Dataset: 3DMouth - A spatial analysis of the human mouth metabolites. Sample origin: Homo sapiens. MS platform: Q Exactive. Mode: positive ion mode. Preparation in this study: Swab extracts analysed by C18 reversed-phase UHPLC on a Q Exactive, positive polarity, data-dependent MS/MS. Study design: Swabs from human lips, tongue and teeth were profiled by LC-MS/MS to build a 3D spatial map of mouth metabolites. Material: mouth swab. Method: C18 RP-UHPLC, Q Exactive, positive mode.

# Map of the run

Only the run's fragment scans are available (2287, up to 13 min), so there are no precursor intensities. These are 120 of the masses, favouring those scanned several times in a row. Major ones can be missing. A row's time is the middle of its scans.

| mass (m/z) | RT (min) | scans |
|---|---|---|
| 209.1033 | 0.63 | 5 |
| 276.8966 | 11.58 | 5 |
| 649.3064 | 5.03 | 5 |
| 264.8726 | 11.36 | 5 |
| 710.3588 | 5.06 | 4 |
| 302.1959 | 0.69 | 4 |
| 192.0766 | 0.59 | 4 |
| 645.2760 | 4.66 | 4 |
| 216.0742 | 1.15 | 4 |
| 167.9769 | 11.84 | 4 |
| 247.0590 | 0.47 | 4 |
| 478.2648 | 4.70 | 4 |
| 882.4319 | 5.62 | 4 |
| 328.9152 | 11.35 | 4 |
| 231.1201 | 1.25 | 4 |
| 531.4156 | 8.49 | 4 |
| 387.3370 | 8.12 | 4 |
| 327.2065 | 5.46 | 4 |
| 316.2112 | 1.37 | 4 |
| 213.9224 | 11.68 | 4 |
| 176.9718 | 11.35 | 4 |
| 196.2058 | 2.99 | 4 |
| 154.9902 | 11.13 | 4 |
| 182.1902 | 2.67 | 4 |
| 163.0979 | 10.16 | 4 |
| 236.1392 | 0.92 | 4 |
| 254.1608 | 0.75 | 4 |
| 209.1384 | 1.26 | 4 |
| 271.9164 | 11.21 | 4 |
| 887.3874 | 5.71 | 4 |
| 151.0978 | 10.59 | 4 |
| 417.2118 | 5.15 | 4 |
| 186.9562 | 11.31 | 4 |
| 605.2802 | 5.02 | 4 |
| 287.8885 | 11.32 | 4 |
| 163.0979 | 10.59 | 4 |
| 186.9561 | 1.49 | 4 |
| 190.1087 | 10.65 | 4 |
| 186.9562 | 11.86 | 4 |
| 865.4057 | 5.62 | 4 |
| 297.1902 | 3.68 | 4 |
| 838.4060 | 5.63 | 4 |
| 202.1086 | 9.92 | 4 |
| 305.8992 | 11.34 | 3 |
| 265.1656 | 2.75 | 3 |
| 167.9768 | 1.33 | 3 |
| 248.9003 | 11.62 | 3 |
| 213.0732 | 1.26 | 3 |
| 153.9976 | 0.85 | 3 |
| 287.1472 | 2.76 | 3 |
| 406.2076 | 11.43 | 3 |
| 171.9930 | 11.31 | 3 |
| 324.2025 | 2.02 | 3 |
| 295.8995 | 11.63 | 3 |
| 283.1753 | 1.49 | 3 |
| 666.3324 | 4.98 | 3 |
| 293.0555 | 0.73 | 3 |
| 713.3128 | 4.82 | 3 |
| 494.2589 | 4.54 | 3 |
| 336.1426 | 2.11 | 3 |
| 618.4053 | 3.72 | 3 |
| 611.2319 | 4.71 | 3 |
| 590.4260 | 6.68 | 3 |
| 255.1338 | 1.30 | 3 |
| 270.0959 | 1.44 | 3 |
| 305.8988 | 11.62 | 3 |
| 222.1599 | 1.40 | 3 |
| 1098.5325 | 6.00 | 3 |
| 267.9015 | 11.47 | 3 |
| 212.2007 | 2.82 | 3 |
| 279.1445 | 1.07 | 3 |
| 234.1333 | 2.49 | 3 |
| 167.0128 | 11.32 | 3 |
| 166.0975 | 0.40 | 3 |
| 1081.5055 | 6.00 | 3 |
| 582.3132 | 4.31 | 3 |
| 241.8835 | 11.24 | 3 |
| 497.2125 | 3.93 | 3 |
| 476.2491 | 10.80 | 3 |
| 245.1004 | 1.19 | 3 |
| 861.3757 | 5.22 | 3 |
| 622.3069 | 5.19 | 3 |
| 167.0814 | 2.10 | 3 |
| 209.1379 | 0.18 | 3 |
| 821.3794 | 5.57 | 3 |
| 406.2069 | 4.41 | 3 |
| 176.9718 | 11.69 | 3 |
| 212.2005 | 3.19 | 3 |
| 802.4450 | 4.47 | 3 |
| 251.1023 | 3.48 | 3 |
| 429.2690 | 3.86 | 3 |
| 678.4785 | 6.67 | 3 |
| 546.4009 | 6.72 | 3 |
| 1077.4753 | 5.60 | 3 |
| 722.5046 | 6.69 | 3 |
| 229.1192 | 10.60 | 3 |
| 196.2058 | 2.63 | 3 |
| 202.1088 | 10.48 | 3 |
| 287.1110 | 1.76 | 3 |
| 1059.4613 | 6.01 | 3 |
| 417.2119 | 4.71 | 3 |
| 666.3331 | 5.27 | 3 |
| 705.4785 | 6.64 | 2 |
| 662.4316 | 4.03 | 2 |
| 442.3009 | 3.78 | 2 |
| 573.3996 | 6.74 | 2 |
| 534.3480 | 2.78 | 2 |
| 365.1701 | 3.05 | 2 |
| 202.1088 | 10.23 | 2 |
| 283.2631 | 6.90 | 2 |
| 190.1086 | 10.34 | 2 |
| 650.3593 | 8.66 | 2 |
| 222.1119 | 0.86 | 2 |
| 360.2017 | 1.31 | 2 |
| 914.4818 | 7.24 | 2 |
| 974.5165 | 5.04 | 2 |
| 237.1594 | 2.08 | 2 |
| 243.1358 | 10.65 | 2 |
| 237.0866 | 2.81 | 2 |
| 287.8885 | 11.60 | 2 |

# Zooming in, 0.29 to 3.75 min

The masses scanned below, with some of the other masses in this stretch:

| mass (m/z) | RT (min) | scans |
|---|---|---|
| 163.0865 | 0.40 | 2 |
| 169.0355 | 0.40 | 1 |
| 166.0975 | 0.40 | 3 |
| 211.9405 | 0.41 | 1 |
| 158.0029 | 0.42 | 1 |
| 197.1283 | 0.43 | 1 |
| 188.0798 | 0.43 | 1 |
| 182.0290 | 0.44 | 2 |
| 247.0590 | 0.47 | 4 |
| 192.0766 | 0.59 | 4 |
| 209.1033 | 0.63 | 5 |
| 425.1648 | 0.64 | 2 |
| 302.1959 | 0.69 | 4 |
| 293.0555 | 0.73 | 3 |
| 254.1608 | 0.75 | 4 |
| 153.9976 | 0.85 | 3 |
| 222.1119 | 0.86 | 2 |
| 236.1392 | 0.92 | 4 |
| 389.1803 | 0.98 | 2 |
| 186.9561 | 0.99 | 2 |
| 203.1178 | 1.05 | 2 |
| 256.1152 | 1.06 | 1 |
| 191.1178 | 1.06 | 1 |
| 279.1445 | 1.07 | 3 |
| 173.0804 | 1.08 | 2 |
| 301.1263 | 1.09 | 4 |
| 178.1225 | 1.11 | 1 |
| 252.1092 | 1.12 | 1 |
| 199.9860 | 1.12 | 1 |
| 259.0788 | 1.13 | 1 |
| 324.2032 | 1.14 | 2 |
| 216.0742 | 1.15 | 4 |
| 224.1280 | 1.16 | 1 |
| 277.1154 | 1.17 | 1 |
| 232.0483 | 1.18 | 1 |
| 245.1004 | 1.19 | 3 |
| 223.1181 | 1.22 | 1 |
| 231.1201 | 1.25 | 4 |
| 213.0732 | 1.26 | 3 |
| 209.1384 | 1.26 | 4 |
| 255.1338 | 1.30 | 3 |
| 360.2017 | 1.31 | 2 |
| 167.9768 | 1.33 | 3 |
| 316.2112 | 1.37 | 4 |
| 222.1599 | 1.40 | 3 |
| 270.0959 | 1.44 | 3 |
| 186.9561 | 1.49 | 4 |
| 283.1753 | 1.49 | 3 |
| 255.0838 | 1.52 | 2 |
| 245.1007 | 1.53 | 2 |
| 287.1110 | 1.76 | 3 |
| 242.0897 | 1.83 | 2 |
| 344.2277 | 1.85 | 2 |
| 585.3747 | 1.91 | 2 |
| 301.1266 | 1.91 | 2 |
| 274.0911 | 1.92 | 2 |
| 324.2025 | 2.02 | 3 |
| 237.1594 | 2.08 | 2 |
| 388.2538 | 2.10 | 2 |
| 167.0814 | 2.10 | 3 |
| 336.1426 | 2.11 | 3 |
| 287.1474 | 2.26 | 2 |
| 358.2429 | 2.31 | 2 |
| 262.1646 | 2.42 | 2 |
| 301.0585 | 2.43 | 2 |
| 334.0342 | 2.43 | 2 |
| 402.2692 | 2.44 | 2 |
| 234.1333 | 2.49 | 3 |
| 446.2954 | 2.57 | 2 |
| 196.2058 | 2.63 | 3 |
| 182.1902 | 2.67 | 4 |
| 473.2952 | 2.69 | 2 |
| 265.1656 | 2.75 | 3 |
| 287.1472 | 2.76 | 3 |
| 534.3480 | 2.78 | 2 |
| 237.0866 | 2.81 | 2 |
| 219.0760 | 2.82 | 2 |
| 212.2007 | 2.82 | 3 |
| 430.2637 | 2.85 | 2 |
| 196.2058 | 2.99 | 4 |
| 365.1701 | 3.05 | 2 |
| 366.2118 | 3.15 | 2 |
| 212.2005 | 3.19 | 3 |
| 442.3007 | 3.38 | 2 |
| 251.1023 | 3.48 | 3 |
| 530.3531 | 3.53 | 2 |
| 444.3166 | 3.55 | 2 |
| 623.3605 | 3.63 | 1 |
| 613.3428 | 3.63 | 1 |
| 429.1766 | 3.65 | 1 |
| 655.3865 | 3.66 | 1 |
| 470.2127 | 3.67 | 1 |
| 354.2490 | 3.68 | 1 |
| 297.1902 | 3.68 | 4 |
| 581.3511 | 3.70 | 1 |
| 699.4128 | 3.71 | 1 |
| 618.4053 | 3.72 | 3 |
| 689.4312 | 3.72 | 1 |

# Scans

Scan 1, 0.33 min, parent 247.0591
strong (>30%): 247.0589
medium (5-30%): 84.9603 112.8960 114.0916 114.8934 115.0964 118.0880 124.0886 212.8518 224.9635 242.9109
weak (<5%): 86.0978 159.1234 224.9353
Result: Small ions: 118.0880 C5H12NO2+, 86.0978 C5H12N+.

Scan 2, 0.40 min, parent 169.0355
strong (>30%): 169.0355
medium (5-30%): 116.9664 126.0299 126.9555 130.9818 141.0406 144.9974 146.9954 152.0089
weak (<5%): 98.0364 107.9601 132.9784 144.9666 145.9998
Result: Mass differences fit NH3 to 152.0089, CO to 141.0406, HNCO to 126.0299. [M+H]+ of C5H4N4O3; a weak lead is Uric acid, O=c1[nH]c(=O)c2[nH]c(O)nc2[nH]1 or something close to it.

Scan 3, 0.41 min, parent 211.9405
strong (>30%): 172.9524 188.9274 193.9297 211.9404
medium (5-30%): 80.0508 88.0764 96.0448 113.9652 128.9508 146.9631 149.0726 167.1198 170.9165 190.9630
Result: Reads as iron adduct ion (FeC3H7NO4Cl+). Estimated probability 0.87.

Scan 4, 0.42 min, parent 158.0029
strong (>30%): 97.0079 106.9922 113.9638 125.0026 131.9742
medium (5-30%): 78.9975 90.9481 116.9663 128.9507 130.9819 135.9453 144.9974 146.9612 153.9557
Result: Reads as inorganic or metal-containing ion. Estimated probability 0.80.

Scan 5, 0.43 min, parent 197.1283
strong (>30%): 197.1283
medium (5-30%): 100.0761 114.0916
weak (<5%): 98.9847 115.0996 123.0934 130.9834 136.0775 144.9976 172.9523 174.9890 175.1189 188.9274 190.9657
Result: The ion is C10H17N2O2+. This scan alone may not settle the call. Estimated probability 0.96.

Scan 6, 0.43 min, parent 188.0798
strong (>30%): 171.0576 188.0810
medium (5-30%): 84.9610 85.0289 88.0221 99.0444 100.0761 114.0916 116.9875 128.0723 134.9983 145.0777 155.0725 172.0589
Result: Ion formula probably C8H11N3NaO+. Another ion of the same compound would help confirm this.

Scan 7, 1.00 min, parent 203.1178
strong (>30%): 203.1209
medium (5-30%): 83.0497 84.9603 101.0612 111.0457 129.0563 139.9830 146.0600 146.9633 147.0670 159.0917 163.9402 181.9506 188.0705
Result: Unknown.

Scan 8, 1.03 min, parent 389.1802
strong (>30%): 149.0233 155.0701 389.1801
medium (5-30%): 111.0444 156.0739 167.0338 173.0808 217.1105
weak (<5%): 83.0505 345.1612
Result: Tentatively 1,4,7,14,17-pentaoxacyclotricosane-8,13,18,23-tetrone, O=C1CCCCC(=O)OCCOC(=O)CCCCC(=O)OCCOCCO1 (C18H28O9, [M+H]+). Estimated probability 0.65.
Ranked candidates for C18H28O9 [M+H]+: 1,4,7,14,17-pentaoxacyclotricosane-8,13,18,23-tetrone, O=C1CCCCC(=O)OCCOC(=O)CCCCC(=O)OCCOCCO1: 0.65; none of these: 0.35

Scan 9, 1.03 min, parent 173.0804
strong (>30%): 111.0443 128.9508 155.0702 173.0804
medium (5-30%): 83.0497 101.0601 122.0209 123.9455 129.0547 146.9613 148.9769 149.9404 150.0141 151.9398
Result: Assigned product ions: 129.0547 C6H9O3+, 111.0443 C6H7O2+, 101.0601 C5H9O2+, 83.0497 C5H7O+. Ion formula probably C8H13O4+.

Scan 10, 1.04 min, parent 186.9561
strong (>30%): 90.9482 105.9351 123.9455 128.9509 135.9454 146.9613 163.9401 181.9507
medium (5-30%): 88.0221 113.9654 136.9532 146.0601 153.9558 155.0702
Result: Reads as inorganic or metal-containing ion. Estimated probability 0.80.

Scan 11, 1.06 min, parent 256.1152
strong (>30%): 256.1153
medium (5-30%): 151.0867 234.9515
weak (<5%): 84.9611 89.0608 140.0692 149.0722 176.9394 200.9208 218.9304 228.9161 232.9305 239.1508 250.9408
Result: The ion is C10H19NNaO5+. This scan alone may not settle the call.

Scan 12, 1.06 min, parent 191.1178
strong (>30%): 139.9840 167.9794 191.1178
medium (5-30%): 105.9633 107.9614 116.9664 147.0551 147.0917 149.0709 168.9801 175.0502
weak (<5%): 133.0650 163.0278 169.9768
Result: Mass differences fit C3H6 to 149.0709. Ion formula probably C11H15N2O+. This scan alone may not settle the call. Much of the strong signal is not assigned to this ion.

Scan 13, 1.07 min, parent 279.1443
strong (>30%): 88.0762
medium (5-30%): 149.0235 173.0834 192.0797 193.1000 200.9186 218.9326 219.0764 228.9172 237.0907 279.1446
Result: Peaks explained: 219.0764 C11H11N2O3+, 173.0834 C9H9N4+, 149.0235 C8H5O3+, 88.0762 C4H10NO+. Ion C13H19N4O3+, likely [M+H]+ of C13H18N4O3; structure open. Estimated probability 0.89.

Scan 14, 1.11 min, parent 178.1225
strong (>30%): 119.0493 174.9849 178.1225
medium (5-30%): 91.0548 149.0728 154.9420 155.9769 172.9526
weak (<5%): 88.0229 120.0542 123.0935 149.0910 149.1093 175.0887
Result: Mass differences fit C3H9N to 119.0493. Fragments: 119.0493 C8H7O+, 91.0548 C7H7+. The ion is C11H16NO+.

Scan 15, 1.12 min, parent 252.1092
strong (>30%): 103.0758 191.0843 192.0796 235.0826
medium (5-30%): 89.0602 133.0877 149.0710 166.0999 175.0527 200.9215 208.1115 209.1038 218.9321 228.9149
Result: Mass differences fit NH3 to 235.0826, HNCO to 209.1038. Ion formula probably C10H14N5O3+. This scan alone may not settle the call. Much of the strong signal is not assigned to this ion.

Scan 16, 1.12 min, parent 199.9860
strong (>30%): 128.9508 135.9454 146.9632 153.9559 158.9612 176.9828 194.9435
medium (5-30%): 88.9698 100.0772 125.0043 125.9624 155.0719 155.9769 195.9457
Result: Reads as inorganic or metal-containing ion. Estimated probability 0.80.

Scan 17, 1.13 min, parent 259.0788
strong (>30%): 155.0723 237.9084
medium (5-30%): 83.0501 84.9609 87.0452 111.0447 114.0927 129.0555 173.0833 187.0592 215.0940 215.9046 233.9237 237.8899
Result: Small ions: 87.0452 C4H7O2+.

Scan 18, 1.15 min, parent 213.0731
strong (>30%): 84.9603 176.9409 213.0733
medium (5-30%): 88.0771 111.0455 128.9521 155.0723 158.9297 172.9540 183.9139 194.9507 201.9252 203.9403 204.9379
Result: Ion formula probably C8H14NaO5+. This scan alone may not settle the call. Much of the strong signal is not assigned to this ion.

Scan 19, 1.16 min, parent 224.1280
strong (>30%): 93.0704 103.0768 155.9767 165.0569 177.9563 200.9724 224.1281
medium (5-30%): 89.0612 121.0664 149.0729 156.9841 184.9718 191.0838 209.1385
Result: Ion formula probably C12H18NO3+. This scan alone may not settle the call. Much of the strong signal is not assigned to this ion.

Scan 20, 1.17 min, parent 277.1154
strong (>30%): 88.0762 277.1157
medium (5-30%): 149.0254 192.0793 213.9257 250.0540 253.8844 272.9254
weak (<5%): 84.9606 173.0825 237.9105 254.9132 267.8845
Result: [M+Na]+ of C12H18N2O4; a weak lead is Cc1ccc(NC(=O)OCCOCCO)cc1N or something close to it. Estimated probability 0.50. Class: Benzene and substituted derivatives. Another ion of the same compound would help confirm this.

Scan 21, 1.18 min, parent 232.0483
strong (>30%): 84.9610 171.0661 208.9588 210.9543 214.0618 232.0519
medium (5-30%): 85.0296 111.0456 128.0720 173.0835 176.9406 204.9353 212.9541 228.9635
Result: Small ions: 111.0456 C6H7O2+, 85.0296 C4H5O2+.

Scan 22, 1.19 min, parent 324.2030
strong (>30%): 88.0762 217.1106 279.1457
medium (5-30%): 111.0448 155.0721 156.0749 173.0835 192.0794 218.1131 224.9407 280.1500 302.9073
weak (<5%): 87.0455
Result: Mass differences fit C2H7N to 279.1457. Small ions: 88.0762 C4H10NO+. Ranked ion formulas (unconfirmed): C14H30NO7+ 0.22.

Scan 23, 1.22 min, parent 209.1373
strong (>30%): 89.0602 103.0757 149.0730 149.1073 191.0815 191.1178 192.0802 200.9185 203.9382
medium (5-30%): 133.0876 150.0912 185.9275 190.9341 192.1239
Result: [M+H]+ of C9H20O5, probably COCCOCCOCCOCCO. Much of the strong signal is not assigned to this ion.

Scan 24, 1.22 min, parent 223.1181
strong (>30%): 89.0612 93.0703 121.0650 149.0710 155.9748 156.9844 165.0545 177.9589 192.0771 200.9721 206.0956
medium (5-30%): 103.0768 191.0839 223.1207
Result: The ion is C9H19O6+. This scan alone may not settle the call. Much of the strong signal is not assigned to this ion.

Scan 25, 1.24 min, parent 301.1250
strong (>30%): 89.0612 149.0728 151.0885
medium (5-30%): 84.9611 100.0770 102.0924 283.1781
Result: Appears at about the same time as scan 13, and the two masses fit one molecule, C13H18N4O3, as [M+H]+ there and [M+Na]+ here. So this ion is probably C13H18N4NaO3+.

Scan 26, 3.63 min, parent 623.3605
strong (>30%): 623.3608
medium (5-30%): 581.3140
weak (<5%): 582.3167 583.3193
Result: Mass differences fit C3H6 to 581.3140. Ion C28H56NaO13+, likely [M+Na]+ of C28H56O13; structure open. Another ion of the same compound would help confirm this. Estimated probability 0.86.

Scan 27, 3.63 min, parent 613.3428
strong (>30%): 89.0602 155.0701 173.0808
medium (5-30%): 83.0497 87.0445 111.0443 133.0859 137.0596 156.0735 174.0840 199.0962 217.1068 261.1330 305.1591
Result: Ion C28H53O14+, likely [M+H]+ of C28H52O14; structure open. Estimated probability 0.90.

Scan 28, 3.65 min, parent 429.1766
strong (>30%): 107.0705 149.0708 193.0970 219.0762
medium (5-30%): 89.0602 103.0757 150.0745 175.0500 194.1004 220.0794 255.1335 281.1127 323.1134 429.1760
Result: Ion formula probably C21H25N4O6+. Estimated probability 0.56.
Ranked candidates for C21H24N4O6 [M+H]+: Cc1ccc(NC(=O)Nc2ccc(C)c(NC(=O)OCCOCCO)c2)cc1N=C=O (in silico): 0.14; none of these: 0.86

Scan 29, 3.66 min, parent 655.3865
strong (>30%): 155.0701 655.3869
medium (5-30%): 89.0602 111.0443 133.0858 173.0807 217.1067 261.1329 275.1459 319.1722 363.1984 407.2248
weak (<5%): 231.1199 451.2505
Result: Ion C29H60NaO14+, likely [M+Na]+ of C29H60O14; structure open. Another ion of the same compound would help confirm this. Estimated probability 0.78.

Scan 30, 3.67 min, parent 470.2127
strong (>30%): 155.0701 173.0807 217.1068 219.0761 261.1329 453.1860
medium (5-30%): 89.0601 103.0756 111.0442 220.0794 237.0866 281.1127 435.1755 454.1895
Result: Mass differences fit NH3 to 453.1860. Small ions: 89.0601 C4H9O2+. Ranked ion formulas (unconfirmed): C25H32N3O4S+ 0.30; C19H33N3NaO9+ 0.08.

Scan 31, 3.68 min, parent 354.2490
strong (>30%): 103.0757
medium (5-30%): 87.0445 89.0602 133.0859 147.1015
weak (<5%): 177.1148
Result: Assigned ions: 147.1015 C7H15O3+, 103.0757 C5H11O2+, 89.0602 C4H9O2+, 87.0445 C4H7O2+. Ion C16H36NO7+, likely [M+NH4]+ of C16H32O7; structure open. Estimated probability 0.87.

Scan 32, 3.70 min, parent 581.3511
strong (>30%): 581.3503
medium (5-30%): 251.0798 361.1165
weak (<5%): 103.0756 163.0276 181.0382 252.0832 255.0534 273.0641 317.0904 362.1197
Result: The ion is C26H54NaO12+. Another ion of the same compound would help confirm this.

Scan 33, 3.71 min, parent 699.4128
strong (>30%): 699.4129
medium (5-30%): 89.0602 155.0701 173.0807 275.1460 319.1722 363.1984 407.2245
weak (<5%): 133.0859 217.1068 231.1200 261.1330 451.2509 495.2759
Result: Small ions: 89.0602 C4H9O2+. Ranked ion formulas (unconfirmed): C40H59O10+ 0.17.

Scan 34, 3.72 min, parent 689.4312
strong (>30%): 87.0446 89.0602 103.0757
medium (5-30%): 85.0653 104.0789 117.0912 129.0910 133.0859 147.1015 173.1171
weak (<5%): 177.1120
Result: Ion formula probably C32H65O15+. Estimated probability 0.86.

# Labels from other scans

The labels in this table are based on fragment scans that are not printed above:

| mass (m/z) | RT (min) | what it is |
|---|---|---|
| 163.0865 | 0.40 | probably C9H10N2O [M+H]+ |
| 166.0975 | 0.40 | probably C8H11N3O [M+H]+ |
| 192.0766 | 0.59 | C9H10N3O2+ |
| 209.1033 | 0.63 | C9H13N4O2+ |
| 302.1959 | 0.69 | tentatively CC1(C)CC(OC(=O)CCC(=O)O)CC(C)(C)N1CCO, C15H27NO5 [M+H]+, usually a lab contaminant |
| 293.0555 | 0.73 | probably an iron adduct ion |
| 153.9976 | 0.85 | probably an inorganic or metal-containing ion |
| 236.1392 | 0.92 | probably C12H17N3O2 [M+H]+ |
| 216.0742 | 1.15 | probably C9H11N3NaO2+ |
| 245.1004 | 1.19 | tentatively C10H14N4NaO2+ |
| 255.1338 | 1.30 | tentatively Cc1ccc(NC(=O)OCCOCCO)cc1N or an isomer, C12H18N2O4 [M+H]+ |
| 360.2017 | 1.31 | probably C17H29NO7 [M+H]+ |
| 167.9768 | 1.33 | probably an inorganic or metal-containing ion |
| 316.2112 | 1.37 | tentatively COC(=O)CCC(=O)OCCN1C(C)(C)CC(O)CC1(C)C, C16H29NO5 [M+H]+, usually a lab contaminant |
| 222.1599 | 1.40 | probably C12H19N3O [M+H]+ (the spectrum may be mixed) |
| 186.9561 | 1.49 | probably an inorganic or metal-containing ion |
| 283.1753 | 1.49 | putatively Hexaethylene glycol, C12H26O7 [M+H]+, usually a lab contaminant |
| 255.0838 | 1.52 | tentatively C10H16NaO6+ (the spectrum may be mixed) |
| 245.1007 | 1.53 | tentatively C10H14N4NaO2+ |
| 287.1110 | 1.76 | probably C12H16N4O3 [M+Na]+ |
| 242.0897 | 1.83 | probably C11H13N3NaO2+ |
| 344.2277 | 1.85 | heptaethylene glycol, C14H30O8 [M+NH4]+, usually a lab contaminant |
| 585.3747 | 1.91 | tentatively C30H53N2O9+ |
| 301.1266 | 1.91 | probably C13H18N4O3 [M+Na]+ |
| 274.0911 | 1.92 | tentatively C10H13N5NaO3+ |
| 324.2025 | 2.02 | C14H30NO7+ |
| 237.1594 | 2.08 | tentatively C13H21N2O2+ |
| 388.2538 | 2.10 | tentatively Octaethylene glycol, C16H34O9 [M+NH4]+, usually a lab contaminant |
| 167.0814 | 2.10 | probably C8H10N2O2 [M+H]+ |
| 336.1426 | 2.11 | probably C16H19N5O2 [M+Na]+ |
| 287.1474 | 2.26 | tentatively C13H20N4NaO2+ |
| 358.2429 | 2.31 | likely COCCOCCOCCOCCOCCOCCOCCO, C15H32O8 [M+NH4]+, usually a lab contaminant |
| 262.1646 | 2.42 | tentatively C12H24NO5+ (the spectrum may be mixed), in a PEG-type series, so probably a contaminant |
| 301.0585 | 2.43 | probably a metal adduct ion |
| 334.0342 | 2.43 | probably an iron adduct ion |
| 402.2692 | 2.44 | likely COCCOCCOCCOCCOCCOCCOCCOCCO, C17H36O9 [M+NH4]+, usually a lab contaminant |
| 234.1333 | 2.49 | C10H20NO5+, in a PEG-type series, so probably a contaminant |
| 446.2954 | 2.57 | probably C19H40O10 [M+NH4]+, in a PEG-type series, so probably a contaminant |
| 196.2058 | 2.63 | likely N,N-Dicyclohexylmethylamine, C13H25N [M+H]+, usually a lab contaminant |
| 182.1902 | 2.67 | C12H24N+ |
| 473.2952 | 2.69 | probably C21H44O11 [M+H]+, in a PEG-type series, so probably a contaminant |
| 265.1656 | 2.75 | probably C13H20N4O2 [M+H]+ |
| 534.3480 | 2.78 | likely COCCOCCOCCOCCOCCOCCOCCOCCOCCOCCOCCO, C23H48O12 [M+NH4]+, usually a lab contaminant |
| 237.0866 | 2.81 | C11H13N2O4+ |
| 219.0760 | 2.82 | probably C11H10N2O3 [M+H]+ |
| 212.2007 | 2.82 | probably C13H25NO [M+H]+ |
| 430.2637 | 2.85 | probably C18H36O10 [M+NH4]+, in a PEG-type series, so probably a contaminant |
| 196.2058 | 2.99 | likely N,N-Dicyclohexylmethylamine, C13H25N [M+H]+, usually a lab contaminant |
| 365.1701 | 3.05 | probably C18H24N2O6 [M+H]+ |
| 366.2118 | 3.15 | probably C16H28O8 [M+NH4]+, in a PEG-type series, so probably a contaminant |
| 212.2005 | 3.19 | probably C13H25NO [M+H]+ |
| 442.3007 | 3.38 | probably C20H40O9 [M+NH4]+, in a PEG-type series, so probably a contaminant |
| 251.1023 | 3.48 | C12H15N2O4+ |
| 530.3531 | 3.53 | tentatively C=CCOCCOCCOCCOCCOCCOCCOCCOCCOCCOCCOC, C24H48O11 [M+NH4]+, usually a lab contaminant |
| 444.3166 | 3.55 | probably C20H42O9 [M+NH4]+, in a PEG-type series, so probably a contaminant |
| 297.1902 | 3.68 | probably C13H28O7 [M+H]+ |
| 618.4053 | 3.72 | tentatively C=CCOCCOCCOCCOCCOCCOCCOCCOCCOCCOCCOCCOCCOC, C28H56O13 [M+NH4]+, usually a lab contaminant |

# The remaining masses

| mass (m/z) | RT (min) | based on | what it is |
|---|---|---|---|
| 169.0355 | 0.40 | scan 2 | tentatively Uric acid or an isomer, C5H4N4O3 [M+H]+ |
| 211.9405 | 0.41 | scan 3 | probably an iron adduct ion |
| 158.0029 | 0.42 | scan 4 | probably an inorganic or metal-containing ion |
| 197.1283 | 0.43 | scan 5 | probably C10H17N2O2+ |
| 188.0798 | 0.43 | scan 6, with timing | probably [M+Na]+ of the molecule that gives 166.0975 (C8H11N3O) |
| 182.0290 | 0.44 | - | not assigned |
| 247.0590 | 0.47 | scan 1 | not assigned |
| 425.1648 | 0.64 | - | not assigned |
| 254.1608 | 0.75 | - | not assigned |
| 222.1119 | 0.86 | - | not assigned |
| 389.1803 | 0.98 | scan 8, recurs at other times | tentatively 1,4,7,14,17-pentaoxacyclotricosane-8,13,18,23-tetrone, C18H28O9 [M+H]+, usually a lab contaminant (perhaps background, or a peak's tail) |
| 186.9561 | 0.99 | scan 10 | probably an inorganic or metal-containing ion |
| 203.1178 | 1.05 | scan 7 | not assigned |
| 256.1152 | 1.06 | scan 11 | probably C10H19NNaO5+ |
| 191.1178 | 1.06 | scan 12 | tentatively C11H15N2O+ (the spectrum may be mixed) |
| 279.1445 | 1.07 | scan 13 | probably C13H18N4O3 [M+H]+ |
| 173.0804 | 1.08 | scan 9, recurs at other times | tentatively C8H13O4+ (perhaps background, or a peak's tail) |
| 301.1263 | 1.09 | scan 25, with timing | probably [M+Na]+ of the molecule that gives 279.1445 (C13H18N4O3) |
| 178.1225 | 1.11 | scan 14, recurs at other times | probably C11H16NO+ (perhaps background, or a peak's tail) |
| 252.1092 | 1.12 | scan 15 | tentatively C10H14N5O3+ (the spectrum may be mixed) |
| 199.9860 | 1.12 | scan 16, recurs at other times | probably an inorganic or metal-containing ion (perhaps background, or a peak's tail) |
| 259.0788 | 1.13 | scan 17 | not assigned |
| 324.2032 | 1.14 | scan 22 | not assigned |
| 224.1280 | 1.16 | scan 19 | tentatively C12H18NO3+ (the spectrum may be mixed) |
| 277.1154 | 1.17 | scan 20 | tentatively Cc1ccc(NC(=O)OCCOCCO)cc1N or an isomer, C12H18N2O4 [M+Na]+ |
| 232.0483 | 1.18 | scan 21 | not assigned |
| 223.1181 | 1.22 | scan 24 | probably C9H19O6+ (the spectrum may be mixed) |
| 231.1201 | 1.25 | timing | probably [M+Na]+ of the molecule that gives 209.1384 (likely COCCOCCOCCOCCO), usually a lab contaminant |
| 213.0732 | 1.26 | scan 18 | tentatively C8H14NaO5+ (the spectrum may be mixed) |
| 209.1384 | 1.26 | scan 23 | likely COCCOCCOCCOCCO, C9H20O5 [M+H]+ (the spectrum may be mixed), usually a lab contaminant |
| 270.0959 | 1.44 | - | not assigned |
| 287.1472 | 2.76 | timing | probably [M+Na]+ of the molecule that gives 265.1656 (C13H20N4O2) |
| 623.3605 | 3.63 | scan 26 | probably C28H56O13 [M+Na]+ |
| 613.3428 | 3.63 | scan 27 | probably C28H52O14 [M+H]+, in a PEG-type series, so probably a contaminant |
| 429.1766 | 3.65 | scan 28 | tentatively C21H25N4O6+ |
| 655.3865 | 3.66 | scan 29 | probably C29H60O14 [M+Na]+ |
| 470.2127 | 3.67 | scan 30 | not assigned |
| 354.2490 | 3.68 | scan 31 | probably C16H32O7 [M+NH4]+, in a PEG-type series, so probably a contaminant |
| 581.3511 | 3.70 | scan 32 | probably C26H54NaO12+ |
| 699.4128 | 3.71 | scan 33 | not assigned |
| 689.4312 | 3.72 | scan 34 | tentatively C32H65O15+, in a PEG-type series, so probably a contaminant |

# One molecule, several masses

- At 0.40 min, 2 masses probably come from one molecule, C8H11N3O: 166.0975 [M+H]+ and 188.0798 [M+Na]+.
- At 1.07 min, 2 masses probably come from one molecule, C13H18N4O3: 279.1445 [M+H]+ and 301.1263 [M+Na]+.
- At 1.26 min, 2 masses probably come from one molecule, likely COCCOCCOCCOCCO (C9H20O5), usually a lab contaminant: 209.1384 [M+H]+ and 231.1201 [M+Na]+.
- At 2.75 min, 2 masses probably come from one molecule, C13H20N4O2: 265.1656 [M+H]+ and 287.1472 [M+Na]+.